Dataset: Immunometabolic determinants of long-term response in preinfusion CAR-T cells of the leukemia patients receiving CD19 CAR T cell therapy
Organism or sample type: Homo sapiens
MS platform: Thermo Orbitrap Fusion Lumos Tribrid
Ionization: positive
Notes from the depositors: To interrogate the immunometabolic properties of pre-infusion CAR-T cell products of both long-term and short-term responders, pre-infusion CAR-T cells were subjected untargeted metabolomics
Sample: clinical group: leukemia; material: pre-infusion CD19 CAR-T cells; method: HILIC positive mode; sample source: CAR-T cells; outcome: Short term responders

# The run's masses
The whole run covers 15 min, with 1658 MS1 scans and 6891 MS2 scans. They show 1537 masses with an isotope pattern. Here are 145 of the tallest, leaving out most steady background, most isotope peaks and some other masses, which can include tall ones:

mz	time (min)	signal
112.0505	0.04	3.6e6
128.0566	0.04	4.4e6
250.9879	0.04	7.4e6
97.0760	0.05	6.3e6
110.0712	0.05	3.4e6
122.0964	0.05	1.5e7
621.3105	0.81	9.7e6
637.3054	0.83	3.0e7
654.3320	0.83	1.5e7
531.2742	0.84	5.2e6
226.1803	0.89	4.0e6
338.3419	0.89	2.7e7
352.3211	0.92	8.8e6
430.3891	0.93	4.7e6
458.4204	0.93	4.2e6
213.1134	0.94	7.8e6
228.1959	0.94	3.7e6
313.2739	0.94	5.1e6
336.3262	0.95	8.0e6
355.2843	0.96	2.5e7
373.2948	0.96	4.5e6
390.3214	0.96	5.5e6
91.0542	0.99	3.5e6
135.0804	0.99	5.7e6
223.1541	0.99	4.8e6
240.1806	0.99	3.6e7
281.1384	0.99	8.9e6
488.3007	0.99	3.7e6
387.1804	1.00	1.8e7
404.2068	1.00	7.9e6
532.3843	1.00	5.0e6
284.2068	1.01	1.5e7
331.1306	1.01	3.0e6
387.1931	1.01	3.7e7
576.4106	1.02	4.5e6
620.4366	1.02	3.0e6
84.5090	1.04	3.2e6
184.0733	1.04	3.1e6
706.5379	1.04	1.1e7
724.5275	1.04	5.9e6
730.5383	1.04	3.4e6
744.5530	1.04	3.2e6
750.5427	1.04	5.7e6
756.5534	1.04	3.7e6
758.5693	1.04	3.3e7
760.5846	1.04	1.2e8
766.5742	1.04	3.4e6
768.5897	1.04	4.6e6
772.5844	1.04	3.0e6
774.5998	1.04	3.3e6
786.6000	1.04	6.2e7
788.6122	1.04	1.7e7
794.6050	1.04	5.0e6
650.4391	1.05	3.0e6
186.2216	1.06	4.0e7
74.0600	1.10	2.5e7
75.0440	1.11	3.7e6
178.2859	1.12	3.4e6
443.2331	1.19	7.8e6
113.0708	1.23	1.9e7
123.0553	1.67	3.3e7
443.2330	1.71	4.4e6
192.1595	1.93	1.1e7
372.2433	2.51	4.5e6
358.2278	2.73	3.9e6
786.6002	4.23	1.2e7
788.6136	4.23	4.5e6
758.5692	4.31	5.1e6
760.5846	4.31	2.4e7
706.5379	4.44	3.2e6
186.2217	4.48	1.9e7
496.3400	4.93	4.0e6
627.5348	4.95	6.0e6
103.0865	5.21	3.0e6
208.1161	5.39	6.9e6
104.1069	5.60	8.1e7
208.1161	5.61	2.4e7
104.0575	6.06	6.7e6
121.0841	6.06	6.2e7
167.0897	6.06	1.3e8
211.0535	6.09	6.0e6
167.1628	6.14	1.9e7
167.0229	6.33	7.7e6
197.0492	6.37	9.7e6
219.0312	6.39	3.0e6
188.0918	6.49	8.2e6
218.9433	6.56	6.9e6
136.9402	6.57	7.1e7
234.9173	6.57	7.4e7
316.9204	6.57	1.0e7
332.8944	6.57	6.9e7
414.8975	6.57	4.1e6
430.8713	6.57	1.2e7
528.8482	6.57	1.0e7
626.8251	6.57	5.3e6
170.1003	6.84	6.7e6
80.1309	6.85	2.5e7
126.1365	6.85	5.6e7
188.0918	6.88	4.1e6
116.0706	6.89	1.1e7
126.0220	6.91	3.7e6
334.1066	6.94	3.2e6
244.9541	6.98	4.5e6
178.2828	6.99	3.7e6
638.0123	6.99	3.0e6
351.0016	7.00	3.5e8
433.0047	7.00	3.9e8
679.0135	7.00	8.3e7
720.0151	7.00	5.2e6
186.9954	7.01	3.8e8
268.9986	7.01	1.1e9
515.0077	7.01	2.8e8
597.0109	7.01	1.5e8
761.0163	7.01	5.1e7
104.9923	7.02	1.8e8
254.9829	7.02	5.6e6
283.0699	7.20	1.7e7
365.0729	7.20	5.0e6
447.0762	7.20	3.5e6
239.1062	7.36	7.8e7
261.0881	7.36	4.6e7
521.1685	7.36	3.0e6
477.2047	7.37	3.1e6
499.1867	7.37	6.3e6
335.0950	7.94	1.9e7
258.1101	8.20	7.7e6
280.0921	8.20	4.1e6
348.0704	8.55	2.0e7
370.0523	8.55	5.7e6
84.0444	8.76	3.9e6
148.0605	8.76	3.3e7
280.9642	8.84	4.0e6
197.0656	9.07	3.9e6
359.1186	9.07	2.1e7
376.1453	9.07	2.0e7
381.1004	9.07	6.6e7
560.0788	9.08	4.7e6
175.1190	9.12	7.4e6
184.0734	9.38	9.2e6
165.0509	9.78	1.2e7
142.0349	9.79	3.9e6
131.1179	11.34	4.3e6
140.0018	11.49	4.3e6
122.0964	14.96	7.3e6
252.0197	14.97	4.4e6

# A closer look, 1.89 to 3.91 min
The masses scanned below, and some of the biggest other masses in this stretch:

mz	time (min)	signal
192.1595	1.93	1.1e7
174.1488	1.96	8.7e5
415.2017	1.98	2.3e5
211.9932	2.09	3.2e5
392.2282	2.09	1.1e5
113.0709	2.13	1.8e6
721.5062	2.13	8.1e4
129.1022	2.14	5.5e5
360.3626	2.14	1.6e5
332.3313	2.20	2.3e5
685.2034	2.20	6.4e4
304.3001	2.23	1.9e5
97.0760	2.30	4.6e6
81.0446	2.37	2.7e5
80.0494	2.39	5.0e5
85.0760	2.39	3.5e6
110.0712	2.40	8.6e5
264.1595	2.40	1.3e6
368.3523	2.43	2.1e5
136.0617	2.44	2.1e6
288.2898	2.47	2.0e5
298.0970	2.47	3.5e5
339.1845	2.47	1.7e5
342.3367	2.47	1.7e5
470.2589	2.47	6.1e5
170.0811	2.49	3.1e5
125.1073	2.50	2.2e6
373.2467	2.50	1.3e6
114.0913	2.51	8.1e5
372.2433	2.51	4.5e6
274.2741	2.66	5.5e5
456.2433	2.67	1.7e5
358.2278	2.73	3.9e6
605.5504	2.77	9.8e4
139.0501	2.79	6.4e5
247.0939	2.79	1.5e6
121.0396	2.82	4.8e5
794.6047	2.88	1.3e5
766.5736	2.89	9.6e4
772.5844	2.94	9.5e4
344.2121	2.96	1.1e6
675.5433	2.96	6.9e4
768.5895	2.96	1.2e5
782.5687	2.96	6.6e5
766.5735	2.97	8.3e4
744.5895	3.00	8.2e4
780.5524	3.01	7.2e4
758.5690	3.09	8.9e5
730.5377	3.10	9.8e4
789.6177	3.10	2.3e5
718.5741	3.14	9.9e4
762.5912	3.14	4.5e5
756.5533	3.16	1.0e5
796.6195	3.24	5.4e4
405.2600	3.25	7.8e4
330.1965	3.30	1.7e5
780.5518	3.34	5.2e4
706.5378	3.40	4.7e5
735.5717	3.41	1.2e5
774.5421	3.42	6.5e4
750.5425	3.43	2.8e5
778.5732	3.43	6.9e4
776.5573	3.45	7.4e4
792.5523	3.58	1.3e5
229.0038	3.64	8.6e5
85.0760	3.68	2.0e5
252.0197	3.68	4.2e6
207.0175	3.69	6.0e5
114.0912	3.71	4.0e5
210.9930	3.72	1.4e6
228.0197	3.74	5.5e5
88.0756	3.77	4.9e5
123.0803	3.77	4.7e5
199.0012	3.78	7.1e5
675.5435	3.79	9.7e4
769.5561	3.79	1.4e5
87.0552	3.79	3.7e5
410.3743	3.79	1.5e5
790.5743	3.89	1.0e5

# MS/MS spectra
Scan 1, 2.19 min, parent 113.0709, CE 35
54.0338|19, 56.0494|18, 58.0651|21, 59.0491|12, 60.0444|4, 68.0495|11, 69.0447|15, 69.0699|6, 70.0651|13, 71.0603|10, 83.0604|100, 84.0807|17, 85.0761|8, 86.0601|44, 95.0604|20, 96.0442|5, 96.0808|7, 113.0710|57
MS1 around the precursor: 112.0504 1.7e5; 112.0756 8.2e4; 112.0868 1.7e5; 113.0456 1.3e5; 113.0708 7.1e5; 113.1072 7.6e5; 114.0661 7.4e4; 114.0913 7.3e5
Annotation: Likely formula C5H8N2O ([M+H]+, ion C5H9N2O+). Estimated probability 0.84. The spectrum may be mixed.
Fragment ions: m/z 113.0710 C5H9N2O+ (precursor); m/z 96.0442 C5H6NO+ loss of NH3; m/z 95.0604 C5H7N2+ loss of H2O; m/z 86.0601 C4H8NO+ loss of HCN; m/z 85.0761 C4H9N2+ loss of CO; m/z 83.0604 C4H7N2+ loss of CH2O; m/z 71.0603 C3H7N2+ loss of C2H2O; m/z 70.0651 C4H8N+ loss of HNCO; m/z 69.0447 C3H5N2+ loss of C2H4O; m/z 68.0495 C4H6N+ loss of CH3NO; m/z 60.0444 C2H6NO+ loss of C3H3N; m/z 59.0491 C3H7O+ loss of C2H2N2; m/z 58.0651 C3H8N+ loss of C2HNO; m/z 56.0494 C3H6N+ loss of C2H3NO; m/z 54.0338 C3H4N+ loss of C2H5NO

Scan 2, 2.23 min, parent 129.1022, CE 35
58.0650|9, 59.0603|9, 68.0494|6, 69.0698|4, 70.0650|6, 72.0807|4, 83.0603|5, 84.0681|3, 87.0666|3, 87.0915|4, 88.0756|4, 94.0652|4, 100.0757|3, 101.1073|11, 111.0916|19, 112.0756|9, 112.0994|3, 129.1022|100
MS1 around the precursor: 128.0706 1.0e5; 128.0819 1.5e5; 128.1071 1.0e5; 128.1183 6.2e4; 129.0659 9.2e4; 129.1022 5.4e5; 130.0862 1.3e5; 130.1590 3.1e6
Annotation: Likely formula C6H12N2O ([M+H]+, ion C6H13N2O+). This scan alone may not settle the call. Estimated probability 0.77.
Ranked candidates for C6H12N2O [M+H]+: 3-(ethylhydrazinylidene)butan-2-one, CCNN=C(C)C(C)=O (0.31); something else (0.69)
Fragment ions: m/z 129.1022 C6H13N2O+ (precursor); m/z 112.0756 C6H10NO+ loss of NH3; m/z 111.0916 C6H11N2+ loss of H2O; m/z 101.1073 C5H13N2+ loss of CO; m/z 100.0757 C5H10NO+ loss of CH3N; m/z 94.0652 C6H8N+ loss of H2O + NH3; m/z 88.0756 C4H10NO+ loss of C2H3N; m/z 87.0915 C4H11N2+ loss of C2H2O; m/z 83.0603 C4H7N2+ loss of C2H6O; m/z 72.0807 C4H10N+ loss of C2H3NO; m/z 70.0650 C4H8N+ loss of C2H5NO; m/z 69.0698 C5H9+ loss of CH4N2O; m/z 68.0494 C4H6N+ loss of C2H7NO; m/z 59.0603 C2H7N2+ loss of C4H6O; m/z 58.0650 C3H8N+ loss of C3H5NO

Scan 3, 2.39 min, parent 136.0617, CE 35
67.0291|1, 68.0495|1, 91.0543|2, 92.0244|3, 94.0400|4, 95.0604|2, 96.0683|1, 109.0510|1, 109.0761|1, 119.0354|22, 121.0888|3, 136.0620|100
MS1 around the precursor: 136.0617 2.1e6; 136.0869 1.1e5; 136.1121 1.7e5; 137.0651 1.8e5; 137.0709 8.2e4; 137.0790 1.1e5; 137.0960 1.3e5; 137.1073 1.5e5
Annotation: Tentative: Adenine (C5H5N5, [M+H]+), Nc1ncnc2[nH]cnc12, or a close isomer. (Imidazopyrimidines).
Fragment ions: m/z 136.0620 C5H6N5+ (precursor); m/z 119.0354 C5H3N4+ loss of NH3; m/z 109.0510 C4H5N4+ loss of HCN; m/z 94.0400 C4H4N3+ loss of CH2N2; m/z 92.0244 C4H2N3+ loss of CH4N2; m/z 67.0291 C3H3N2+ loss of C2H3N3

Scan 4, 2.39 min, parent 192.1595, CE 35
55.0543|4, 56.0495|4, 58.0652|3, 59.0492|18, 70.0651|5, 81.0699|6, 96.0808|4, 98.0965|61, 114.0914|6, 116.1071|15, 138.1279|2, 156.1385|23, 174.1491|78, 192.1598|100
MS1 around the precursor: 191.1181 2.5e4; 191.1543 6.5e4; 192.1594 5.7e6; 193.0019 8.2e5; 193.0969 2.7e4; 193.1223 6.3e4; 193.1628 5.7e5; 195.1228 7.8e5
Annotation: [M+H]+ of Triisopropanolamine (C9H21NO3); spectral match. CC(O)CN(CC(C)O)CC(C)O.
Fragment ions: m/z 192.1598 C9H22NO3+ (precursor); m/z 174.1491 C9H20NO2+ loss of H2O; m/z 156.1385 C9H18NO+ loss of 2 H2O; m/z 138.1279 C9H16N+ loss of 3 H2O; m/z 116.1071 C6H14NO+ loss of C3H8O2; m/z 114.0914 C6H12NO+; m/z 98.0965 C6H12N+; m/z 96.0808 C6H10N+; m/z 81.0699 C6H9+; m/z 70.0651 C4H8N+; m/z 59.0492 C3H7O+; m/z 58.0652 C3H8N+; m/z 56.0495 C3H6N+; m/z 55.0543 C4H7+

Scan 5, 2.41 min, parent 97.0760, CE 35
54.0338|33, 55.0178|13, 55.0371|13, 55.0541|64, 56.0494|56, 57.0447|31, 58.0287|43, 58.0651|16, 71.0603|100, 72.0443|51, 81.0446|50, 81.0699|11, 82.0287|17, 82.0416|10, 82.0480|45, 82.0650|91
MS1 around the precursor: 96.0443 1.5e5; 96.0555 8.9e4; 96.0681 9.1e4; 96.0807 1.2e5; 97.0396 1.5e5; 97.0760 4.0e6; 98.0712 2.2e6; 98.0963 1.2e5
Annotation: Composition C5H9N2+; not identified further. Estimated probability 1.00.
Fragment ions: m/z 81.0446 C4H5N2+ loss of CH4; m/z 71.0603 C3H7N2+ loss of C2H2; m/z 58.0651 C3H8N+ loss of C2HN; m/z 57.0447 C2H5N2+ loss of C3H4; m/z 56.0494 C3H6N+ loss of C2H3N; m/z 55.0541 C4H7+ loss of CH2N2; m/z 54.0338 C3H4N+ loss of C2H5N

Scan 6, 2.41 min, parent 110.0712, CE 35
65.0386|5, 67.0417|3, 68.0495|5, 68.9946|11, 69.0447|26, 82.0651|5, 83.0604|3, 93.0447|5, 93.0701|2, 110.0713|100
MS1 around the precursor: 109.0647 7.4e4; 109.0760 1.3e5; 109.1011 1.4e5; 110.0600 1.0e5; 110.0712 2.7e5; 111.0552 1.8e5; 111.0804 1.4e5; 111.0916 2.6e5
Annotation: Composition C5H8N3+; not identified further. Estimated probability 1.00.
Fragment ions: m/z 110.0713 C5H8N3+ (precursor); m/z 93.0447 C5H5N2+ loss of NH3; m/z 83.0604 C4H7N2+ loss of HCN; m/z 69.0447 C3H5N2+ loss of C2H3N; m/z 68.0495 C4H6N+ loss of CH2N2

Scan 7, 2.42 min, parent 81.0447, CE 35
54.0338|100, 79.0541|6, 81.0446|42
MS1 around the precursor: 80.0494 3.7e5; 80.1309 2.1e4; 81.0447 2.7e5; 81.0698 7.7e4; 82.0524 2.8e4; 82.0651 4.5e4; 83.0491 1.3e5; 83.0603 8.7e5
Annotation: Likely formula C4H4N2 ([M+H]+, ion C4H5N2+). Estimated probability 0.91.
Ranked candidates: Pyrimidine, c1cncnc1 as [M+H]+ (0.15); 1H-imidazol-5-ylmethanol, OCc1cnc[nH]1 as [M+H-H2O]+ (0.07); Pyrazine, c1cnccn1 as [M+H]+ (0.03); something else (0.75)
Fragment ions: m/z 81.0446 C4H5N2+ (precursor); m/z 54.0338 C3H4N+ loss of HCN

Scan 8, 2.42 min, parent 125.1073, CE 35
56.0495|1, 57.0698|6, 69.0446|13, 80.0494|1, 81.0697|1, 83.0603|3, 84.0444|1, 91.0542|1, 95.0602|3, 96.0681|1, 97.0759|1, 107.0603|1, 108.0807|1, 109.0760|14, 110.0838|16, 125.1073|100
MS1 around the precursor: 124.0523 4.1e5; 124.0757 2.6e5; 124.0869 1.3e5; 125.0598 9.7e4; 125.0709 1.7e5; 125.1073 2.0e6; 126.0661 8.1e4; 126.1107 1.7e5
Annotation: Composition C7H13N2+; not identified further. Estimated probability 1.00.
Fragment ions: m/z 125.1073 C7H13N2+ (precursor); m/z 109.0760 C6H9N2+ loss of CH4; m/z 108.0807 C7H10N+ loss of NH3; m/z 95.0602 C5H7N2+ loss of C2H6; m/z 83.0603 C4H7N2+ loss of C3H6; m/z 81.0697 C6H9+ loss of CH4N2; m/z 69.0446 C3H5N2+ loss of C4H8; m/z 57.0698 C4H9+ loss of C3H4N2

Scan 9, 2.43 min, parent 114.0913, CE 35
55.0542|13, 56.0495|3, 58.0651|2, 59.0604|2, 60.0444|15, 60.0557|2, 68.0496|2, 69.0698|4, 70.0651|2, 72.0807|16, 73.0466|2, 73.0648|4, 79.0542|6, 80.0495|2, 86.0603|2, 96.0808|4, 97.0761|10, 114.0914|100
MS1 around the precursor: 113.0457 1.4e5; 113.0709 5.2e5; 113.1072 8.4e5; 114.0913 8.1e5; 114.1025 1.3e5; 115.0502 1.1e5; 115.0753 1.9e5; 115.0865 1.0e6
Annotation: Composition C6H12NO+; not identified further. Estimated probability 1.00.
Fragment ions: m/z 114.0914 C6H12NO+ (precursor); m/z 96.0808 C6H10N+ loss of H2O; m/z 86.0603 C4H8NO+ loss of C2H4; m/z 80.0495 C5H6N+; m/z 79.0542 C6H7+ loss of H2O + NH3; m/z 73.0648 C4H9O+ loss of C2H3N; m/z 72.0807 C4H10N+ loss of C2H2O; m/z 70.0651 C4H8N+ loss of C2H4O; m/z 69.0698 C5H9+ loss of CH3NO; m/z 68.0496 C4H6N+ loss of C2H6O; m/z 60.0444 C2H6NO+ loss of C4H6; m/z 58.0651 C3H8N+ loss of C3H4O; m/z 56.0495 C3H6N+ loss of C3H6O; m/z 55.0542 C4H7+ loss of C2H5NO

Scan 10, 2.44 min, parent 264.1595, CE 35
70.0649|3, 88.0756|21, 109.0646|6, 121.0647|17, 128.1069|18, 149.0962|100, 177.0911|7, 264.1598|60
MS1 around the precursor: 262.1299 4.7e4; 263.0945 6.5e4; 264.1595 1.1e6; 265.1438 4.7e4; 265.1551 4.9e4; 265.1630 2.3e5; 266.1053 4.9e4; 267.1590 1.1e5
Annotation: Composition C15H22NO3+; not identified further. Estimated probability 1.00. Class: Organooxygen compounds.
Fragment ions: m/z 264.1598 C15H22NO3+ (precursor); m/z 177.0911 C11H13O2+ loss of C4H9NO; m/z 149.0962 C10H13O+; m/z 128.1069 C7H14NO+; m/z 121.0647 C8H9O+; m/z 109.0646 C7H9O+; m/z 88.0756 C4H10NO+

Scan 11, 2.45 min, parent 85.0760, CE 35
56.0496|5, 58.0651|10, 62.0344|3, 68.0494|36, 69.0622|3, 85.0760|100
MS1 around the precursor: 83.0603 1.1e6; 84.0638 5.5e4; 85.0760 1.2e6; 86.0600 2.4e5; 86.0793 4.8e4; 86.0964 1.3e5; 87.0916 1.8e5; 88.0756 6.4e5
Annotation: Composition C4H9N2+; not identified further. Estimated probability 1.00.
Fragment ions: m/z 85.0760 C4H9N2+ (precursor); m/z 68.0494 C4H6N+ loss of NH3; m/z 58.0651 C3H8N+ loss of HCN; m/z 56.0496 C3H6N+ loss of CH3N

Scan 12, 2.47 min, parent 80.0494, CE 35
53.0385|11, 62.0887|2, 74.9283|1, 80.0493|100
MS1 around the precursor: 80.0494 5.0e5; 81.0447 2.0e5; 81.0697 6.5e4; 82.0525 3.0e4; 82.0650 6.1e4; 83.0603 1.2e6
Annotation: Composition C5H6N+; not identified further. Estimated probability 1.00.
Fragment ions: m/z 80.0493 C5H6N+ (precursor); m/z 53.0385 C4H5+ loss of HCN

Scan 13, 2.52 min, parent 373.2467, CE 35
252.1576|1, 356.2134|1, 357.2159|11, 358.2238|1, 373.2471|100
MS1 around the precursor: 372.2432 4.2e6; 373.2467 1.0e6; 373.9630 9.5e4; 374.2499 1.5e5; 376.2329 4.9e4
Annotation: Composition C25H30N3+; not identified further. The selected precursor is its M+1 isotope peak.

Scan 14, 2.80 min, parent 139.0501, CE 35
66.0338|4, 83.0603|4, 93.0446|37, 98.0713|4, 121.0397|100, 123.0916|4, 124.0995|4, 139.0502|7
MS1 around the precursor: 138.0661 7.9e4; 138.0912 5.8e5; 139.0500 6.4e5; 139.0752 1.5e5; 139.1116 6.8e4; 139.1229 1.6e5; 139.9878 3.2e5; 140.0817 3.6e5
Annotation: Tentatively Urocanic acid, O=C(O)C=Cc1cnc[nH]1 (C6H6N2O2, [M+H]+). Estimated probability 0.61. Class: Azoles.
Ranked candidates for C6H6N2O2 [M+H]+: Urocanic acid, O=C(O)C=Cc1cnc[nH]1 (0.61); something else (0.39)
Fragment ions: m/z 139.0502 C6H7N2O2+ (precursor); m/z 121.0397 C6H5N2O+ loss of H2O; m/z 93.0446 C5H5N2+ loss of CH2O2; m/z 83.0603 C4H7N2+ loss of C2O2; m/z 66.0338 C4H4N+ loss of C2H3NO2

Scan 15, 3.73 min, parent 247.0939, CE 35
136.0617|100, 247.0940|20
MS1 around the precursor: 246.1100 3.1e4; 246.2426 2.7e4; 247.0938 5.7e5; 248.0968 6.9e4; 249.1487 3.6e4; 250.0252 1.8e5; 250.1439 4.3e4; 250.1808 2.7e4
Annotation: Tentative composition C10H11N6O2+. Estimated probability 0.50.
Fragment ions: m/z 247.0940 C10H11N6O2+ (precursor); m/z 136.0617 C5H6N5+

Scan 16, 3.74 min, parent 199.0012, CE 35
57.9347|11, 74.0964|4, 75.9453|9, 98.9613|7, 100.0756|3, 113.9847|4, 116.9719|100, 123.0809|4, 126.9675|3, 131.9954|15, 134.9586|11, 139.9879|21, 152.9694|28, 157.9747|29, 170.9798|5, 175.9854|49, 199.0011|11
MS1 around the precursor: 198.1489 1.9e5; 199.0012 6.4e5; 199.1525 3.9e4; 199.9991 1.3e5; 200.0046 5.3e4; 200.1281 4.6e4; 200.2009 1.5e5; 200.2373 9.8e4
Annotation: Likely inorganic or metal-containing ion. Estimated probability 0.80.

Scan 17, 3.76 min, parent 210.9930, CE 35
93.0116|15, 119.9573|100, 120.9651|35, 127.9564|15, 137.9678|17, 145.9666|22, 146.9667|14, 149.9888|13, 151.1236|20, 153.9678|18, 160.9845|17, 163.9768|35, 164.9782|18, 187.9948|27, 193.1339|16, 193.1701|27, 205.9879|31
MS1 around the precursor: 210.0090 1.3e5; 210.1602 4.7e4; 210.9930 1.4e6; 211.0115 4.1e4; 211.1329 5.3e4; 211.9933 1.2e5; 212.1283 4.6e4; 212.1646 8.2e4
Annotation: Likely inorganic or metal-containing ion. Estimated probability 0.80.

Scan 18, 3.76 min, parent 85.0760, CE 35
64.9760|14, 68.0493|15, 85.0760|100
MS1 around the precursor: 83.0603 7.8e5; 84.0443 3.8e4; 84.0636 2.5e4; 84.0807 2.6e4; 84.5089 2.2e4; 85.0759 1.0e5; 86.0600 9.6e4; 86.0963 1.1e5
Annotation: Composition C4H9N2+; not identified further. This scan alone may not settle the call. Estimated probability 0.98.
Ranked candidates for C4H8N2 [M+H]+: 4-aminobutanenitrile, N#CCCCN (0.20); 3,4-dihydro-2H-pyrrol-5-amine, NC1=NCCC1 (0.04); something else (0.76)
Fragment ions: m/z 85.0760 C4H9N2+ (precursor); m/z 68.0493 C4H6N+ loss of NH3

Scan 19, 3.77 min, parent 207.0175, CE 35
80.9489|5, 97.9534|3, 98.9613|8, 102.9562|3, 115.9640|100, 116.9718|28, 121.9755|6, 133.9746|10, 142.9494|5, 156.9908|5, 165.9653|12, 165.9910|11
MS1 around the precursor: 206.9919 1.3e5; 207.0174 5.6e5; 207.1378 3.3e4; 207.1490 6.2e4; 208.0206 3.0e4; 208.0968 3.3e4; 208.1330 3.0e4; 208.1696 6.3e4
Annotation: Likely inorganic or metal-containing ion. Estimated probability 0.80.

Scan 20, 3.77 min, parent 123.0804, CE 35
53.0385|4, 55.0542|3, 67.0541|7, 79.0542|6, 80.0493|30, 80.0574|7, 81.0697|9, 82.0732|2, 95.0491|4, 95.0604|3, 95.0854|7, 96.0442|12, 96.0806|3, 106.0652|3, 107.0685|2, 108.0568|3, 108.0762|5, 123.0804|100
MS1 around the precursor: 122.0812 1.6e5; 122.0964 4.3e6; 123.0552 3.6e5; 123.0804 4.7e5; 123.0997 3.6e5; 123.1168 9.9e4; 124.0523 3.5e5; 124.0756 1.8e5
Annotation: Likely formula C8H10O ([M+H]+, ion C8H11O+). The spectrum may be mixed.

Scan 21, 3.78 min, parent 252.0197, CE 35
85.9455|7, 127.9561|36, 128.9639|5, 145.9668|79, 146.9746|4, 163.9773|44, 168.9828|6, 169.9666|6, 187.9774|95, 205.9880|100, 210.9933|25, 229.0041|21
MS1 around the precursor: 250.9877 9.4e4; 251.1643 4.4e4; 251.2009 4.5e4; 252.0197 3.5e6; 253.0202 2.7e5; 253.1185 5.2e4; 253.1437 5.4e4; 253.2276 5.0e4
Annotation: Likely inorganic or metal-containing ion. Estimated probability 0.80.

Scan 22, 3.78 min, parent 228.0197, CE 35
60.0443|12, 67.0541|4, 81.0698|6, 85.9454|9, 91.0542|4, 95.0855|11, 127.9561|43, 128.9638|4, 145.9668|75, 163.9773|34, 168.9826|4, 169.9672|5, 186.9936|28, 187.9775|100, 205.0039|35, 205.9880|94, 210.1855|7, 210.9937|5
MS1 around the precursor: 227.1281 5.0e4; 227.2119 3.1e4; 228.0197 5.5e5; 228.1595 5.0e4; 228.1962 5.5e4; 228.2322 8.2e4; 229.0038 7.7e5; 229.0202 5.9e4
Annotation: Likely inorganic or metal-containing ion. Estimated probability 0.80.

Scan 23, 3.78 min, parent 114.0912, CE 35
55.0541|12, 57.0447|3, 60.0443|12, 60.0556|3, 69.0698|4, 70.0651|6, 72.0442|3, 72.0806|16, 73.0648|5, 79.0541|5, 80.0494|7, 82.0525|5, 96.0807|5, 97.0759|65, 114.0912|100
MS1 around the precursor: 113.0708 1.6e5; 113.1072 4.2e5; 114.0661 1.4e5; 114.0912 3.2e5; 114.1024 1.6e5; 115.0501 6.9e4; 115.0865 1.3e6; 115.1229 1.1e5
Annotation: Tentative composition C6H12NO+. The spectrum may be mixed.

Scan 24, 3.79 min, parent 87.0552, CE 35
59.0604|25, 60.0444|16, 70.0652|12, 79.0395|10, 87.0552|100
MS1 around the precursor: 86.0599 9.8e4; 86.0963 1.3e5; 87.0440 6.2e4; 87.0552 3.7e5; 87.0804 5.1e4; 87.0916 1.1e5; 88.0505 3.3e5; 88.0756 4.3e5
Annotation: Likely formula C3H6N2O ([M+H]+, ion C3H7N2O+). Estimated probability 0.75.
Ranked candidates for C3H6N2O [M+H]+: 1-amino-3-methylaziridin-2-one, CC1C(=O)N1N (0.07); 3-(methylamino)aziridin-2-one, CNC1NC1=O (0.05); something else (0.88)
Fragment ions: m/z 87.0552 C3H7N2O+ (precursor); m/z 60.0444 C2H6NO+ loss of HCN; m/z 59.0604 C2H7N2+ loss of CO

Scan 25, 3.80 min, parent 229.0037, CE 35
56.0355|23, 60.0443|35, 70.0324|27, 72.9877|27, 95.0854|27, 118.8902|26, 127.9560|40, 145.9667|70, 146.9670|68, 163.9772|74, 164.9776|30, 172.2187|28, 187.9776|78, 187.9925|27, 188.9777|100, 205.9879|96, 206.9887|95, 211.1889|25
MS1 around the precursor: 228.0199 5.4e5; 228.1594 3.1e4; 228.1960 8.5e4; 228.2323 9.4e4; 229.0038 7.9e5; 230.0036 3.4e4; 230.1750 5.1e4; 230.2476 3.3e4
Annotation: Likely inorganic or metal-containing ion. Estimated probability 0.80.

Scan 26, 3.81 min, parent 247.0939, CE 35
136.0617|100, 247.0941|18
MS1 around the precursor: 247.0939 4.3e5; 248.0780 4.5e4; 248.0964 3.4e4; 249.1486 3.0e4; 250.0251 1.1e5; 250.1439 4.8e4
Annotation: Likely formula C10H10N6O2 ([M+H]+, ion C10H11N6O2+). This scan alone may not settle the call. Estimated probability 0.90.
Ranked candidates for C10H10N6O2 [M+H]+: Nc1ncnc2c1ncn2C1CCC(=O)NC1=O (in silico) (0.08); O=C1CCC(C(=O)Nc2ncnc3nc[nH]c23)N1 (in silico) (0.03); something else (0.89)
Fragment ions: m/z 247.0941 C10H11N6O2+ (precursor); m/z 136.0617 C5H6N5+

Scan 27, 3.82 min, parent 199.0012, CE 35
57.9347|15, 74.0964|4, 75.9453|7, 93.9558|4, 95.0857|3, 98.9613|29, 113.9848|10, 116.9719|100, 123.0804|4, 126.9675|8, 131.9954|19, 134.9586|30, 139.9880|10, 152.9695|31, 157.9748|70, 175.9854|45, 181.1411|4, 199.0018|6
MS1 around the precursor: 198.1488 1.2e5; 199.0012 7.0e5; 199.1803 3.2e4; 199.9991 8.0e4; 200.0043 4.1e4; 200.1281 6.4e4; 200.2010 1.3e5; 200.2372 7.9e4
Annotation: Likely inorganic or metal-containing ion. Estimated probability 0.80.

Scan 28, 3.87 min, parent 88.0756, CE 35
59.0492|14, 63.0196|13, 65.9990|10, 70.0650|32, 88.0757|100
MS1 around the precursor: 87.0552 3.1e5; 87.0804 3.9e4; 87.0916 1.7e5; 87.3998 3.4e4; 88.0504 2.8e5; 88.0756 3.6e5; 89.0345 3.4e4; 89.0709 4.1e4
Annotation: Likely formula C4H9NO ([M+H]+, ion C4H10NO+). Estimated probability 0.81. The spectrum may be mixed.
Ranked candidates for C4H9NO [M+H]+: 2-(1-Aziridinyl)ethanol, OCCN1CC1 (0.26); 3-aminobut-3-en-2-ol, C=C(N)C(C)O (0.06); 2-(methylideneamino)propan-2-ol, C=NC(C)(C)O (0.06); something else (0.62)
Fragment ions: m/z 88.0757 C4H10NO+ (precursor); m/z 70.0650 C4H8N+ loss of H2O; m/z 59.0492 C3H7O+ loss of CH3N

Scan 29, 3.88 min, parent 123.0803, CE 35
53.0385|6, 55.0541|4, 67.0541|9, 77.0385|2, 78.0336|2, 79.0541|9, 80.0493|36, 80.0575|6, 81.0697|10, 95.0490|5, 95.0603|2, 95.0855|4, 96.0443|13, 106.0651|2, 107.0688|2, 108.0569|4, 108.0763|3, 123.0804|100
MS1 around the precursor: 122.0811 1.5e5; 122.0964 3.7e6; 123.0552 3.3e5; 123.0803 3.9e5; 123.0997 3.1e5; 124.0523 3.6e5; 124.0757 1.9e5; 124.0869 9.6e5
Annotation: Composition C8H11O+; not identified further. This scan alone may not settle the call. The spectrum may be mixed.

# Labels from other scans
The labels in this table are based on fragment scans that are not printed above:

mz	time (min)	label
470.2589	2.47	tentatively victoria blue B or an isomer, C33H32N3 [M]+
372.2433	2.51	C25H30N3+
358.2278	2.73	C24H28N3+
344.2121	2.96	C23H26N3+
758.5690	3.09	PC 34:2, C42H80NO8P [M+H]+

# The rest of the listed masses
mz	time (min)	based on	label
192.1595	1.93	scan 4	putatively Triisopropanolamine, C9H21NO3 [M+H]+, usually a lab contaminant
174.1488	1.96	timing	probably [M+H-H2O]+ of the molecule that gives 192.1595 (putatively Triisopropanolamine), usually a lab contaminant
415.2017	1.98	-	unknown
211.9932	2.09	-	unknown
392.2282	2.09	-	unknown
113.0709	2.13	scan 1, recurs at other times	probably C5H8N2O [M+H]+ (the spectrum may be mixed) (perhaps background, or a peak's tail)
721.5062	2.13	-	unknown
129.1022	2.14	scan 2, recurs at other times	probably C6H12N2O [M+H]+ (perhaps background, or a peak's tail)
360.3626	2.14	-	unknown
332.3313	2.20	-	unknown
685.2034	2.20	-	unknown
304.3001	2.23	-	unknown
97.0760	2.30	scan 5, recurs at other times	C5H9N2+ (perhaps background, or a peak's tail)
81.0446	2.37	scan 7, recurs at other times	probably C4H4N2 [M+H]+ (perhaps background, or a peak's tail)
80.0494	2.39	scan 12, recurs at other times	C5H6N+ (perhaps background, or a peak's tail)
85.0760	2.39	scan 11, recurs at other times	C4H9N2+ (perhaps background, or a peak's tail)
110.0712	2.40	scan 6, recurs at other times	C5H8N3+ (perhaps background, or a peak's tail)
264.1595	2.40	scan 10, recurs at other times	C15H22NO3+ (perhaps background, or a peak's tail)
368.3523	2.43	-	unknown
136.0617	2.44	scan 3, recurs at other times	tentatively Adenine or an isomer, C5H5N5 [M+H]+ (perhaps background, or a peak's tail)
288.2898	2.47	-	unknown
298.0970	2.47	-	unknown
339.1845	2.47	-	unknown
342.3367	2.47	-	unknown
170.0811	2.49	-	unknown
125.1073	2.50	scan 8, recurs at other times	C7H13N2+ (perhaps background, or a peak's tail)
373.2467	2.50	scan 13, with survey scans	probably an isotope peak of 372.2433
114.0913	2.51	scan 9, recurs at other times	C6H12NO+ (perhaps background, or a peak's tail)
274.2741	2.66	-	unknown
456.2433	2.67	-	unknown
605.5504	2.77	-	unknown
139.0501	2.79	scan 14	tentatively Urocanic acid, C6H6N2O2 [M+H]+
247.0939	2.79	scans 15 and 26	probably C10H10N6O2 [M+H]+
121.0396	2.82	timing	probably [M+H-H2O]+ of the molecule that gives 139.0501 (tentatively Urocanic acid)
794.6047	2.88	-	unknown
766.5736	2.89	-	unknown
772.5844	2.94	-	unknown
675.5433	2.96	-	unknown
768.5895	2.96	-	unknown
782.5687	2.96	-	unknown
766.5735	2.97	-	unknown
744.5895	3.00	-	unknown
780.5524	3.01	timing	probably [M+Na]+ of the molecule that gives 758.5690 (PC 34:2)
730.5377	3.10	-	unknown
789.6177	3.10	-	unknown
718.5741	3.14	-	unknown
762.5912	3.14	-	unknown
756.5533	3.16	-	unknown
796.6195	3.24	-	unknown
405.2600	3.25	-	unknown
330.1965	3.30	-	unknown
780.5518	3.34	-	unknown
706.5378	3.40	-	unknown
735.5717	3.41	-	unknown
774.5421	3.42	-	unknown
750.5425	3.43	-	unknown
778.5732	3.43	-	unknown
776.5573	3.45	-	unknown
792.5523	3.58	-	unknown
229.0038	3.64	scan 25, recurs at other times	probably an inorganic or metal-containing ion (perhaps background, or a peak's tail)
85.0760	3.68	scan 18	probably C4H9N2+
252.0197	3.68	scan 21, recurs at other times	probably an inorganic or metal-containing ion (perhaps background, or a peak's tail)
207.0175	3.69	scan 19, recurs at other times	probably an inorganic or metal-containing ion (perhaps background, or a peak's tail)
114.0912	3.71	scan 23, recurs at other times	tentatively C6H12NO+ (the spectrum may be mixed) (perhaps background, or a peak's tail)
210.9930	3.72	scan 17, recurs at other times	probably an inorganic or metal-containing ion (perhaps background, or a peak's tail)
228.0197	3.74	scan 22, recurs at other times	probably an inorganic or metal-containing ion (perhaps background, or a peak's tail)
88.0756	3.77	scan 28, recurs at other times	probably C4H9NO [M+H]+ (the spectrum may be mixed) (perhaps background, or a peak's tail)
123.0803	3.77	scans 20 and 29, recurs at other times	probably C8H10O [M+H]+ (the spectrum may be mixed) (perhaps background, or a peak's tail)
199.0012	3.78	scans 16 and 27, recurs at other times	probably an inorganic or metal-containing ion (perhaps background, or a peak's tail)
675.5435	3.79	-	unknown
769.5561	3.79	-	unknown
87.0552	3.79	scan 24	probably C3H6N2O [M+H]+
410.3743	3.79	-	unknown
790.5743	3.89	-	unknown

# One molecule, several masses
- At 1.93 min, 2 masses probably come from one molecule, putatively Triisopropanolamine (C9H21NO3), usually a lab contaminant: 192.1595 [M+H]+ and 174.1488 [M+H-H2O]+.
- At 2.79 min, 2 masses probably come from one molecule, tentatively Urocanic acid (C6H6N2O2): 139.0501 [M+H]+ and 121.0396 [M+H-H2O]+.
- At 3.09 min, 2 masses probably come from one molecule, PC 34:2 (C42H80NO8P): 758.5690 [M+H]+ and 780.5524 [M+Na]+.